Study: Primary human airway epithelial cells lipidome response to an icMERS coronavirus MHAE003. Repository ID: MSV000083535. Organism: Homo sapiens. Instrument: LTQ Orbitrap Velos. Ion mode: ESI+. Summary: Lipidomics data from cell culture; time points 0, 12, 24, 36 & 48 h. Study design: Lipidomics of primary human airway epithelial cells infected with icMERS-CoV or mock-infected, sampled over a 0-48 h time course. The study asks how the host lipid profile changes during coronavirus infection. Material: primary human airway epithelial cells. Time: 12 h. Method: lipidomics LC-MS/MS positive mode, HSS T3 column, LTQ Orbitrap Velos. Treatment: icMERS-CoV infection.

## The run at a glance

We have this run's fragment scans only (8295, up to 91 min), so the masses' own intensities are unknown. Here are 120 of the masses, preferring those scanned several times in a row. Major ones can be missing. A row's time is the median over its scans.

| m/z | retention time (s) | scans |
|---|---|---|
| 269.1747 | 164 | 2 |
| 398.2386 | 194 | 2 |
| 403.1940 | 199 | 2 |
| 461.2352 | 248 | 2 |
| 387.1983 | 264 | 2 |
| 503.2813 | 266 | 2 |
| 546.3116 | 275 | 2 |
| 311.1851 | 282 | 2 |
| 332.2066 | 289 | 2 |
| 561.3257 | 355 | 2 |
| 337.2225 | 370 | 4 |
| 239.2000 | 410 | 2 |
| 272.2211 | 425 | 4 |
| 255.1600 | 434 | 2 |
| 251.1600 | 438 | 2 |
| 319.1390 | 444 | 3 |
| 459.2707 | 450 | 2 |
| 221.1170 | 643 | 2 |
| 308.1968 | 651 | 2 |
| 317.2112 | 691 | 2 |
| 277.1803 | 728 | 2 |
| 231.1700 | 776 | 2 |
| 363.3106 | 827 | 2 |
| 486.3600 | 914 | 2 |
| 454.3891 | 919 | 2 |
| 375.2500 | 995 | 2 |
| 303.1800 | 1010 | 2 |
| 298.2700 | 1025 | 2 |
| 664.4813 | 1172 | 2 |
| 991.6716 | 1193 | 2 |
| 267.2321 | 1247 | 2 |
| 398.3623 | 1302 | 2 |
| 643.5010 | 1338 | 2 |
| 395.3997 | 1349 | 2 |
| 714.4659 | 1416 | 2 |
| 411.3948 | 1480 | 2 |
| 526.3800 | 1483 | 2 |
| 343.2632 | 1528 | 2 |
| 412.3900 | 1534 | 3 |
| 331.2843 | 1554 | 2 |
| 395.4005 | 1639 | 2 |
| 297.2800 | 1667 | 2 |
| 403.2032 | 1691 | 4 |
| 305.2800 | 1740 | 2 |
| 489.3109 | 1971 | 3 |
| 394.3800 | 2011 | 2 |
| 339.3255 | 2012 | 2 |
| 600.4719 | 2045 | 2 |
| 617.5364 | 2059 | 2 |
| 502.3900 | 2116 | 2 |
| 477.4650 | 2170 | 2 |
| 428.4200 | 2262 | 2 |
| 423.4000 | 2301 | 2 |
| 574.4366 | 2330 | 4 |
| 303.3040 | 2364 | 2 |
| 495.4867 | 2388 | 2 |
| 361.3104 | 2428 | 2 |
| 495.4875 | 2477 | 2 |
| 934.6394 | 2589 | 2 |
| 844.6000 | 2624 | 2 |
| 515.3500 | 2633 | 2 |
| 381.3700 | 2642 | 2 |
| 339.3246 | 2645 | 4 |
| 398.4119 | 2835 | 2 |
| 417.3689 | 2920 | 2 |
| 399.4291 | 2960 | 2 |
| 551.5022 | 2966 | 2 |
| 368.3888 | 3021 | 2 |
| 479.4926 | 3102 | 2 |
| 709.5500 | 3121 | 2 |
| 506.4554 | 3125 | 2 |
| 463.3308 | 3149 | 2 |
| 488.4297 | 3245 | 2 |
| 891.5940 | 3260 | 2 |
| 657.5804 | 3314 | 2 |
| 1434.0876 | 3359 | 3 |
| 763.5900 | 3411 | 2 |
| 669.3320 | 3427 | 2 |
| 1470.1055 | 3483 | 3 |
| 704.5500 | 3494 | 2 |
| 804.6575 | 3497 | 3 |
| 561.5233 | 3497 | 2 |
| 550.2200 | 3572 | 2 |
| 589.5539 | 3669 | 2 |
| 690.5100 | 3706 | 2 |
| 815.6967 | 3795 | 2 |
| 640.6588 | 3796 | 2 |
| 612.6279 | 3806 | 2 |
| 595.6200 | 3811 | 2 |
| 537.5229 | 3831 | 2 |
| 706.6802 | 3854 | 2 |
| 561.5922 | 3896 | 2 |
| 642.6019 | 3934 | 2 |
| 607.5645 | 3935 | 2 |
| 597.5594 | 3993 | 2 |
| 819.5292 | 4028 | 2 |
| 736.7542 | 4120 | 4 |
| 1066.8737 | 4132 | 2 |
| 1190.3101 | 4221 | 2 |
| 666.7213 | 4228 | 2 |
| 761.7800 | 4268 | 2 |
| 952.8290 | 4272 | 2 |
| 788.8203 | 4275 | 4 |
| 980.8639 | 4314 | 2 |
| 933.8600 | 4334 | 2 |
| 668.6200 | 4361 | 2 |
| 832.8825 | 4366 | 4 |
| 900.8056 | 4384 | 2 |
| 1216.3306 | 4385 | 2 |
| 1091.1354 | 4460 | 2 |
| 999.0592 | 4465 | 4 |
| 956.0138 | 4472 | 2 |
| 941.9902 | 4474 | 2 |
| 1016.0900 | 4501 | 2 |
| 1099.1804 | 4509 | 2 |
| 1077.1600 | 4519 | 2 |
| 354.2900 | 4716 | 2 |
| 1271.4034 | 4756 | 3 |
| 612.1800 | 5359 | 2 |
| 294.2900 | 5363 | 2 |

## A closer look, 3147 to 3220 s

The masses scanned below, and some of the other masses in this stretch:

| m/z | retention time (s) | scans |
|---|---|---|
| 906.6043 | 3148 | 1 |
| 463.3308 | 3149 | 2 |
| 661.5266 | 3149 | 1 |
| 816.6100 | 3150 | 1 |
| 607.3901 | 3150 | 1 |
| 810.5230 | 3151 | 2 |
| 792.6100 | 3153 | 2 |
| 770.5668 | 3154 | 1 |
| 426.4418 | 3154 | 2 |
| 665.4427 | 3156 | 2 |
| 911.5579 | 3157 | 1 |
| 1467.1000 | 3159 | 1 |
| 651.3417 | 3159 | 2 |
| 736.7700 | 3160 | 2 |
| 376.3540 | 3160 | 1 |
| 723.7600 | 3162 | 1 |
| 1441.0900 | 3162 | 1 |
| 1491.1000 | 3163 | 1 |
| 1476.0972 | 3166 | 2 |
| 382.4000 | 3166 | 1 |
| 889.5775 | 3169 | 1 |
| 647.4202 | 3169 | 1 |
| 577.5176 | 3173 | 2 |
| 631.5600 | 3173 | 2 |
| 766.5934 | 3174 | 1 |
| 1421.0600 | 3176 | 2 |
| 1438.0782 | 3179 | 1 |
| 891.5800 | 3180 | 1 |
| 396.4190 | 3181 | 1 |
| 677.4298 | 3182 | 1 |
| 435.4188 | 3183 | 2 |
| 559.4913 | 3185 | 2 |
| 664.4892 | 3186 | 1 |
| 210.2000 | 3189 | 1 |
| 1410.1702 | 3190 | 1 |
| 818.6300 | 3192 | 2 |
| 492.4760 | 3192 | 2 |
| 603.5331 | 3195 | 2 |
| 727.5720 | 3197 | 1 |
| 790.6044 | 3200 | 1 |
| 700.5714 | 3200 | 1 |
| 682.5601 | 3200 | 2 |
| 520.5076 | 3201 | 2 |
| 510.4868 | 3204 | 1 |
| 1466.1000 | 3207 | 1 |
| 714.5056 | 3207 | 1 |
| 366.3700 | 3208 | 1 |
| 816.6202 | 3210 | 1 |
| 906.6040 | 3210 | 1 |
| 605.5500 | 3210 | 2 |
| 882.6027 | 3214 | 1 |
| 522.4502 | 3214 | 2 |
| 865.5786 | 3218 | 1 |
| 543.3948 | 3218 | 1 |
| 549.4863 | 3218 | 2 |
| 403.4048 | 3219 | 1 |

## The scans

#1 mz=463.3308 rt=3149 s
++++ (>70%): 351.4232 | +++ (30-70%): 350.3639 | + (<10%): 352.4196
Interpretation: Ion formula C30H43N2O2+; adduct and structure open. A better scan would help confirm this.

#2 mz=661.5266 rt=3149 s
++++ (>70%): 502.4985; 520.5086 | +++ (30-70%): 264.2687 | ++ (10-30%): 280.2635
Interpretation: Likely the lipid PE-Cer 34:1;O2 (C36H73N2O6P, [M+H]+). (p = 0.83).
Fragment ions: 264.2687: C18H34N+ | 280.2635: C18H34NO+ | 502.4985: C34H64NO+ | 520.5086: C34H66NO2+ (loss of C2H8NO4P)

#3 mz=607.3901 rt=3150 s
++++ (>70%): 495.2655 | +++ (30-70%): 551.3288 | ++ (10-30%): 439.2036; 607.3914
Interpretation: C38H56O4P+; most likely C38H55O4P as [M+H]+. No structure assigned. (p = 0.86).
Fragment ions: 439.2036: C26H32O4P+ (loss of C12H24) | 495.2655: C30H40O4P+ (loss of C8H16) | 551.3288: C34H48O4P+ (loss of C4H8) | 607.3914: C38H56O4P+ (precursor)
Possible structures for C38H55O4P [M+H]+ (probability): CC(C)(C)c1ccc(OP(=O)(Oc2ccc(C(C)(C)C)cc2C(C)(C)C)Oc2ccc(C(C)(C)C)cc2C(C)(C)C)cc1 (in silico) (16%) | (2-tert-butylphenyl) bis(2,4-ditert-butylphenyl) phosphate, CC(C)(C)c1ccc(OP(=O)(Oc2ccccc2C(C)(C)C)Oc2ccc(C(C)(C)C)cc2C(C)(C)C)c(C(C)(C)C)c1 (4%) | other (80%)

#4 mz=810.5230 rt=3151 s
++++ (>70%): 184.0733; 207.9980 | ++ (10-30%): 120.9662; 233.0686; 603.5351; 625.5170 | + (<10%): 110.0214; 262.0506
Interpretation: A weak lead: PS 36:2, C42H78NO10P, [M+Na]+. A better scan would help confirm this. (p = 0.53).
Fragment ions: 110.0214: C3H5NNaO2+ | 207.9980: C3H8NNaO6P+ | 233.0686: C12H11NO4+•

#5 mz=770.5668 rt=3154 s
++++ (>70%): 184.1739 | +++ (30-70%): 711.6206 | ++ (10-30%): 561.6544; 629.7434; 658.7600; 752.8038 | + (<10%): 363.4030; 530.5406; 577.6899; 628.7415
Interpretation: Tentative composition C43H81NO8P+. A better scan would help confirm this. Much of the strong signal is not assigned to this ion.

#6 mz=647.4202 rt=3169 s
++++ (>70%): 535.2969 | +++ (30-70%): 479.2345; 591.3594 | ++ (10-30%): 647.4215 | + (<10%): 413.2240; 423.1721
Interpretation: Neutral losses: C4H8 to 591.3594. Ranked ion formulas (unconfirmed): C41H60O4P+ 0.19. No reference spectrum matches.

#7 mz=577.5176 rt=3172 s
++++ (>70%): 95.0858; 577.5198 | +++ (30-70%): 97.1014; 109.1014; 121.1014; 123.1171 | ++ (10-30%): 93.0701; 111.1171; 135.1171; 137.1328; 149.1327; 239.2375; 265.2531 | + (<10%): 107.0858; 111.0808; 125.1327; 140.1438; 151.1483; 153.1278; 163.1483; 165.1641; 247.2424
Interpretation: Ion formula C37H69O4+; adduct and structure open. (p = 1.00). Class: Glycerolipids.
Fragment ions: 93.0701: C7H9+ | 95.0858: C7H11+ | 97.1014: C7H13+ | 107.0858: C8H11+ | 109.1014: C8H13+ | 111.0808: C7H11O+ | 111.1171: C8H15+ | 121.1014: C9H13+ | 123.1171: C9H15+ | 125.1327: C9H17+ | 135.1171: C10H15+ | 137.1328: C10H17+ | 149.1327: C11H17+ | 151.1483: C11H19+ | 153.1278: C10H17O+ | 163.1483: C12H19+ | 165.1641: C12H21+ | 239.2375: C16H31O+ | 247.2424: C18H31+ | 265.2531: C18H33O+ | 577.5198: C37H69O4+ (precursor)

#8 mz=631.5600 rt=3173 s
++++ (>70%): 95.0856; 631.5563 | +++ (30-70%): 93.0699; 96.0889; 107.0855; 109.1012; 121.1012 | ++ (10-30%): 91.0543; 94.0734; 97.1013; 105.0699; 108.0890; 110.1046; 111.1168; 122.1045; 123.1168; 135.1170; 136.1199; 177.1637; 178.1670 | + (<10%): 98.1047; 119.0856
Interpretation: Fragments with one fitting formula: 135.1170 C10H15+, 123.1168 C9H15+, 121.1012 C9H13+, 119.0856 C9H11+, 111.1168 C8H15+, 109.1012 C8H13+, 107.0855 C8H11+, 105.0699 C8H9+, 97.1013 C7H13+, 95.0856 C7H11+, 93.0699 C7H9+, 91.0543 C7H7+. Often a marker: 91.0543 (benzyl or tropylium); isomers are possible. Ranked ion formulas (unconfirmed): C36H75N2O6+ 0.25. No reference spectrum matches.

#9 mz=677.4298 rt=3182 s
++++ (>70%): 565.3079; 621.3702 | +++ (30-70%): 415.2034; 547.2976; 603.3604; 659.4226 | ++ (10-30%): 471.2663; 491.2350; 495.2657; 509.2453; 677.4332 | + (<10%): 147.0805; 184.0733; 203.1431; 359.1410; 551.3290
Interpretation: Tentative composition C42H62O5P+. (p = 0.51).
Fragment ions: 147.0805: C10H11O+ | 203.1431: C14H19O+ | 415.2034: C24H32O4P+ | 471.2663: C28H40O4P+ | 491.2350: C30H36O4P+ (loss of C12H26O) | 495.2657: C30H40O4P+ (loss of C12H22O) | 509.2453: C30H38O5P+ (loss of C12H24) | 547.2976: C34H44O4P+ (loss of C8H18O) | 551.3290: C34H48O4P+ (loss of C8H14O) | 565.3079: C34H46O5P+ (loss of C8H16) | 603.3604: C38H52O4P+ (loss of C4H10O) | 621.3702: C38H54O5P+ (loss of C4H8) | 659.4226: C42H60O4P+ (loss of H2O) | 677.4332: C42H62O5P+ (precursor)

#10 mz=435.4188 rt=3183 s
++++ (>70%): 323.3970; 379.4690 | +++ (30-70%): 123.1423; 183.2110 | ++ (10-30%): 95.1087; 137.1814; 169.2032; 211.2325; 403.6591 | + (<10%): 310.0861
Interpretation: Ion formula C29H55O2+; adduct and structure open. A better scan would help confirm this. Much of the strong signal is not assigned to this ion.

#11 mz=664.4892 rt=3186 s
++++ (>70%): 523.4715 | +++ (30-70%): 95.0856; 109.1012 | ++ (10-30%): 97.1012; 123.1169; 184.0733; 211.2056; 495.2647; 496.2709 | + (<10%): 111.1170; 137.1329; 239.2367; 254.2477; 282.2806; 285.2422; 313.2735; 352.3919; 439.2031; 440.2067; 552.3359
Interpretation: Ion formula C35H71NO8P+; adduct and structure open. (p = 1.00). Class: Glycerophospholipids.
Fragment ions: 95.0856: C7H11+ | 97.1012: C7H13+ | 109.1012: C8H13+ | 111.1170: C8H15+ | 123.1169: C9H15+ | 137.1329: C10H17+ | 184.0733: C5H15NO4P+ | 211.2056: C14H27O+ | 239.2367: C16H31O+ | 254.2477: C16H32NO+ | 282.2806: C18H36NO+ | 285.2422: C17H33O3+ | 313.2735: C19H37O3+ | 352.3919: C24H50N+ | 523.4715: C33H63O4+ (loss of C2H8NO4P)

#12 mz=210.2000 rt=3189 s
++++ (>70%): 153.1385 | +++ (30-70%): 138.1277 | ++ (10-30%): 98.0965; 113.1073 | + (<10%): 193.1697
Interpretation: Formula: undetermined. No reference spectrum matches.

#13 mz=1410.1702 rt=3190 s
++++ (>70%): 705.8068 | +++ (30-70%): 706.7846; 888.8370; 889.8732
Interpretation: Tentative composition C78H163N4O12P2+. This ion alone may not settle the call. Much of the strong signal is not assigned to this ion.

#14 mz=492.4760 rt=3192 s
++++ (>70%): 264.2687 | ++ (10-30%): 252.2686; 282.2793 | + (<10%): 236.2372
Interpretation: Level 3: Cer 18:1;O2/14:0 | C32H63NO3 | [M+H-H2O]+.
Fragment ions: 236.2372: C16H30N+ | 252.2686: C17H34N+ | 264.2687: C18H34N+ | 282.2793: C18H36NO+

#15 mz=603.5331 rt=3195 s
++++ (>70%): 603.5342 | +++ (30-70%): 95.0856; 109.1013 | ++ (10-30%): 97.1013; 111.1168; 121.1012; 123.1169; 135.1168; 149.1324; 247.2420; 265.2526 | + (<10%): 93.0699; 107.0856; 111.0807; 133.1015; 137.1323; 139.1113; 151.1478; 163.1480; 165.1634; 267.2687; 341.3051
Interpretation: C39H71O4+; most likely C39H72O5 as [M+H-H2O]+. No structure assigned. (p = 0.96). Class: Glycerolipids.
Fragment ions: 93.0699: C7H9+ | 95.0856: C7H11+ | 97.1013: C7H13+ | 107.0856: C8H11+ | 109.1013: C8H13+ | 111.0807: C7H11O+ | 111.1168: C8H15+ | 121.1012: C9H13+ | 123.1169: C9H15+ | 133.1015: C10H13+ | 135.1168: C10H15+ | 137.1323: C10H17+ | 139.1113: C9H15O+ | 149.1324: C11H17+ | 151.1478: C11H19+ | 163.1480: C12H19+ | 165.1634: C12H21+ | 247.2420: C18H31+ | 265.2526: C18H33O+ | 267.2687: C18H35O+ | 341.3051: C21H41O3+ | 603.5342: C39H71O4+ (precursor)

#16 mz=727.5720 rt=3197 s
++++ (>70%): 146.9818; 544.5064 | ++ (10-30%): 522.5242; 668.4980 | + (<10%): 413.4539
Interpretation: C39H81N2NaO6P+; most likely C39H81N2O6P as [M+Na]+. No structure assigned. (p = 0.93). Class: Sphingolipids.
Fragment ions: 146.9818: C2H5NaO4P+ | 522.5242: C34H68NO2+ | 668.4980: C36H72NNaO6P+ (loss of C3H9N)

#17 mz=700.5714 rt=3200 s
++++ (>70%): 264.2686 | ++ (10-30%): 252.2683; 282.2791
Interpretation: HexCer 18:1;O2/16:0, C40H77NO8, [M+H]+; hexosylceramide by its class-specific fragments. Double-bond positions are not determined.
Fragment ions: 252.2683: C17H34N+ | 264.2686: C18H34N+ | 282.2791: C18H36NO+

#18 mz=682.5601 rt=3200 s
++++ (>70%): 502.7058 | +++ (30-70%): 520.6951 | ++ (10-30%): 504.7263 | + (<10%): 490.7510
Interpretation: Ion formula C40H76NO7+; adduct and structure open. A better scan would help confirm this. Much of the strong signal is not assigned to this ion.

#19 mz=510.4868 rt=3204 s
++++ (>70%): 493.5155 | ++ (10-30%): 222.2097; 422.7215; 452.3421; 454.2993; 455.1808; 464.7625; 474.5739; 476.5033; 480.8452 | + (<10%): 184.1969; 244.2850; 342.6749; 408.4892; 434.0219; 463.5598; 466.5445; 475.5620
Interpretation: Tentative composition C32H64NO3+. A better scan would help confirm this.

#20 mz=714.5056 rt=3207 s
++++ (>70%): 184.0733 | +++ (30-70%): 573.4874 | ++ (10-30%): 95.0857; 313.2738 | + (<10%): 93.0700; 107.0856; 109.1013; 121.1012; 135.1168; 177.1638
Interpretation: Ion formula C39H73NO8P+; adduct and structure open. (p = 0.99). Class: Glycerophospholipids.
Fragment ions: 93.0700: C7H9+ | 95.0857: C7H11+ | 107.0856: C8H11+ | 109.1013: C8H13+ | 121.1012: C9H13+ | 135.1168: C10H15+ | 177.1638: C13H21+ | 184.0733: C5H15NO4P+ | 313.2738: C19H37O3+ | 573.4874: C37H65O4+ (loss of C2H8NO4P)

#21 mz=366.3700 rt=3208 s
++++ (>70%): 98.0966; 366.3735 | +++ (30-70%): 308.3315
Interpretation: Tentative composition C24H48NO+. (p = 0.75).
Fragment ions: 98.0966: C6H12N+ | 308.3315: C21H42N+ (loss of C3H6O) | 366.3735: C24H48NO+ (precursor)

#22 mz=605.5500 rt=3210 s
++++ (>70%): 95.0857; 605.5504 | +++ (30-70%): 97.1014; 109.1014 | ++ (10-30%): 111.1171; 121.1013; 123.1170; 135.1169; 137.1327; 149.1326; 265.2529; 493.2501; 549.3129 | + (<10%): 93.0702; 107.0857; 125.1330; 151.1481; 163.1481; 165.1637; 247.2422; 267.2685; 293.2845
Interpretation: Ion formula C39H73O4+; adduct and structure open. (p = 1.00). Class: Glycerolipids.
Fragment ions: 93.0702: C7H9+ | 95.0857: C7H11+ | 97.1014: C7H13+ | 107.0857: C8H11+ | 109.1014: C8H13+ | 111.1171: C8H15+ | 121.1013: C9H13+ | 123.1170: C9H15+ | 125.1330: C9H17+ | 135.1169: C10H15+ | 137.1327: C10H17+ | 149.1326: C11H17+ | 151.1481: C11H19+ | 163.1481: C12H19+ | 165.1637: C12H21+ | 247.2422: C18H31+ | 265.2529: C18H33O+ | 267.2685: C18H35O+ | 293.2845: C20H37O+ | 605.5504: C39H73O4+ (precursor)

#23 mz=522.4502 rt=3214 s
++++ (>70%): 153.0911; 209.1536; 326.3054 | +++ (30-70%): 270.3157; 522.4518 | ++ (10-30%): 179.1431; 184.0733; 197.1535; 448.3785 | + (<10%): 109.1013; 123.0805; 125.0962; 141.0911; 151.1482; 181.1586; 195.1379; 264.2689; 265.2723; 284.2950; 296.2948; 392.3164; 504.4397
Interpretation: C32H60NO4+; most likely C32H59NO4 as [M+H]+. No structure assigned. (p = 0.84).
Fragment ions: 109.1013: C8H13+ | 123.0805: C8H11O+ | 125.0962: C8H13O+ | 141.0911: C8H13O2+ | 151.1482: C11H19+ | 153.0911: C9H13O2+ | 179.1431: C12H19O+ | 181.1586: C12H21O+ | 195.1379: C12H19O2+ | 197.1535: C12H21O2+ | 209.1536: C13H21O2+ | 264.2689: C18H34N+ | 270.3157: C18H40N+ | 284.2950: C18H38NO+ | 296.2948: C19H38NO+ | 326.3054: C20H40NO2+ (loss of C12H20O2) | 392.3164: C24H42NO3+ (loss of C8H18O) | 448.3785: C28H50NO3+ (loss of C4H10O) | 504.4397: C32H58NO3+ (loss of H2O) | 522.4518: C32H60NO4+ (precursor)

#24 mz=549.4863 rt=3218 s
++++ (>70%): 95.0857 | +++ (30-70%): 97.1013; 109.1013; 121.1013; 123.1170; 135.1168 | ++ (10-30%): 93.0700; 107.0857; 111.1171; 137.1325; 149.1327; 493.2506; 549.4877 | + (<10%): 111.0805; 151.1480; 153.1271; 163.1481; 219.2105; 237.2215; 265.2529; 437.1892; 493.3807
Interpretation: C35H65O4+; most likely C35H66O5 as [M+H-H2O]+. No structure assigned. (p = 0.91). Class: Glycerolipids.
Fragment ions: 93.0700: C7H9+ | 95.0857: C7H11+ | 97.1013: C7H13+ | 107.0857: C8H11+ | 109.1013: C8H13+ | 111.0805: C7H11O+ | 111.1171: C8H15+ | 121.1013: C9H13+ | 123.1170: C9H15+ | 135.1168: C10H15+ | 137.1325: C10H17+ | 149.1327: C11H17+ | 151.1480: C11H19+ | 153.1271: C10H17O+ | 163.1481: C12H19+ | 219.2105: C16H27+ | 237.2215: C16H29O+ | 265.2529: C18H33O+ | 549.4877: C35H65O4+ (precursor)

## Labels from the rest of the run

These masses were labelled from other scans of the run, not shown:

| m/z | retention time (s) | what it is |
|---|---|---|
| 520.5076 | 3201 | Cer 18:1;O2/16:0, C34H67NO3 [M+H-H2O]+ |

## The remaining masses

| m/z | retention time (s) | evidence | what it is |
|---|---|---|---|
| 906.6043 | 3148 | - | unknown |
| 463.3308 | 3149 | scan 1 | probably C30H43N2O2+ |
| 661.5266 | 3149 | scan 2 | likely PE-Cer 34:1;O2, C36H73N2O6P [M+H]+ |
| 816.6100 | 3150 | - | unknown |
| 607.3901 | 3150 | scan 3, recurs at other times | probably C38H55O4P [M+H]+ (perhaps background, or a peak's tail) |
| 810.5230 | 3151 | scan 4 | tentatively PS 36:2, C42H78NO10P [M+Na]+ |
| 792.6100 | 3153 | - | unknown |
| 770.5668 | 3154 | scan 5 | tentatively C43H81NO8P+ (the spectrum may be mixed) |
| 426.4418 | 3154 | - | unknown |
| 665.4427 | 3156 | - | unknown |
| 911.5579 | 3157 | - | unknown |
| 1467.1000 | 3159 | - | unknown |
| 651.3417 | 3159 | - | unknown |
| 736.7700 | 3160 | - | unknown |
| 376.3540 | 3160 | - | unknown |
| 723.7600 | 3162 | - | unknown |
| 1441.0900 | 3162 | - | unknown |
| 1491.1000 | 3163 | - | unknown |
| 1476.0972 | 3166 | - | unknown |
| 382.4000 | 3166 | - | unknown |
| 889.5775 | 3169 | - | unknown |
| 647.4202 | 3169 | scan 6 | unknown |
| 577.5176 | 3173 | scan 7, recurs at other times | C37H69O4+ (perhaps background, or a peak's tail) |
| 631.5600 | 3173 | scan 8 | unknown |
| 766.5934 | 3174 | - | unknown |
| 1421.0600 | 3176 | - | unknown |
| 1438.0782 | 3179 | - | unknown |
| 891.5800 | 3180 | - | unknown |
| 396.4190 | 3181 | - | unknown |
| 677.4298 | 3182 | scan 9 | tentatively C42H62O5P+ |
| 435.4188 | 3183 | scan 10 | probably C29H55O2+ (the spectrum may be mixed) |
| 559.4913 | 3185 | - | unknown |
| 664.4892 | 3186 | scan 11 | C35H71NO8P+ |
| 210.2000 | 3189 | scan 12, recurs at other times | unknown (perhaps background, or a peak's tail) |
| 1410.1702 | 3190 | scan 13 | tentatively C78H163N4O12P2+ (the spectrum may be mixed) |
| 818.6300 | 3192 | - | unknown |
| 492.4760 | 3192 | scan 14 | Cer 18:1;O2/14:0, C32H63NO3 [M+H-H2O]+ |
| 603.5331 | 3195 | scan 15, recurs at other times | probably C39H72O5 [M+H-H2O]+ (perhaps background, or a peak's tail) |
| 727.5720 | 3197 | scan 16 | probably C39H81N2O6P [M+Na]+ |
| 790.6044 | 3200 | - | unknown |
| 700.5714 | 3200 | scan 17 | HexCer 18:1;O2/16:0, C40H77NO8 [M+H]+ |
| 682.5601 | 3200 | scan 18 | probably C40H76NO7+ (the spectrum may be mixed) |
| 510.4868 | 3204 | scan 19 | tentatively C32H64NO3+ |
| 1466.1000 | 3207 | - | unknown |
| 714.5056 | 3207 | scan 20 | C39H73NO8P+ |
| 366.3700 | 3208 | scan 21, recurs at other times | tentatively C24H48NO+ (perhaps background, or a peak's tail) |
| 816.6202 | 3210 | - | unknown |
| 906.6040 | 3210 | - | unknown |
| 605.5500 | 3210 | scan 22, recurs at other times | C39H73O4+ (perhaps background, or a peak's tail) |
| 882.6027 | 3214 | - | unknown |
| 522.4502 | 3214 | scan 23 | probably C32H59NO4 [M+H]+ |
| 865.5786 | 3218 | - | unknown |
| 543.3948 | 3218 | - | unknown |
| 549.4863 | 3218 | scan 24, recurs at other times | probably C35H66O5 [M+H-H2O]+ (perhaps background, or a peak's tail) |
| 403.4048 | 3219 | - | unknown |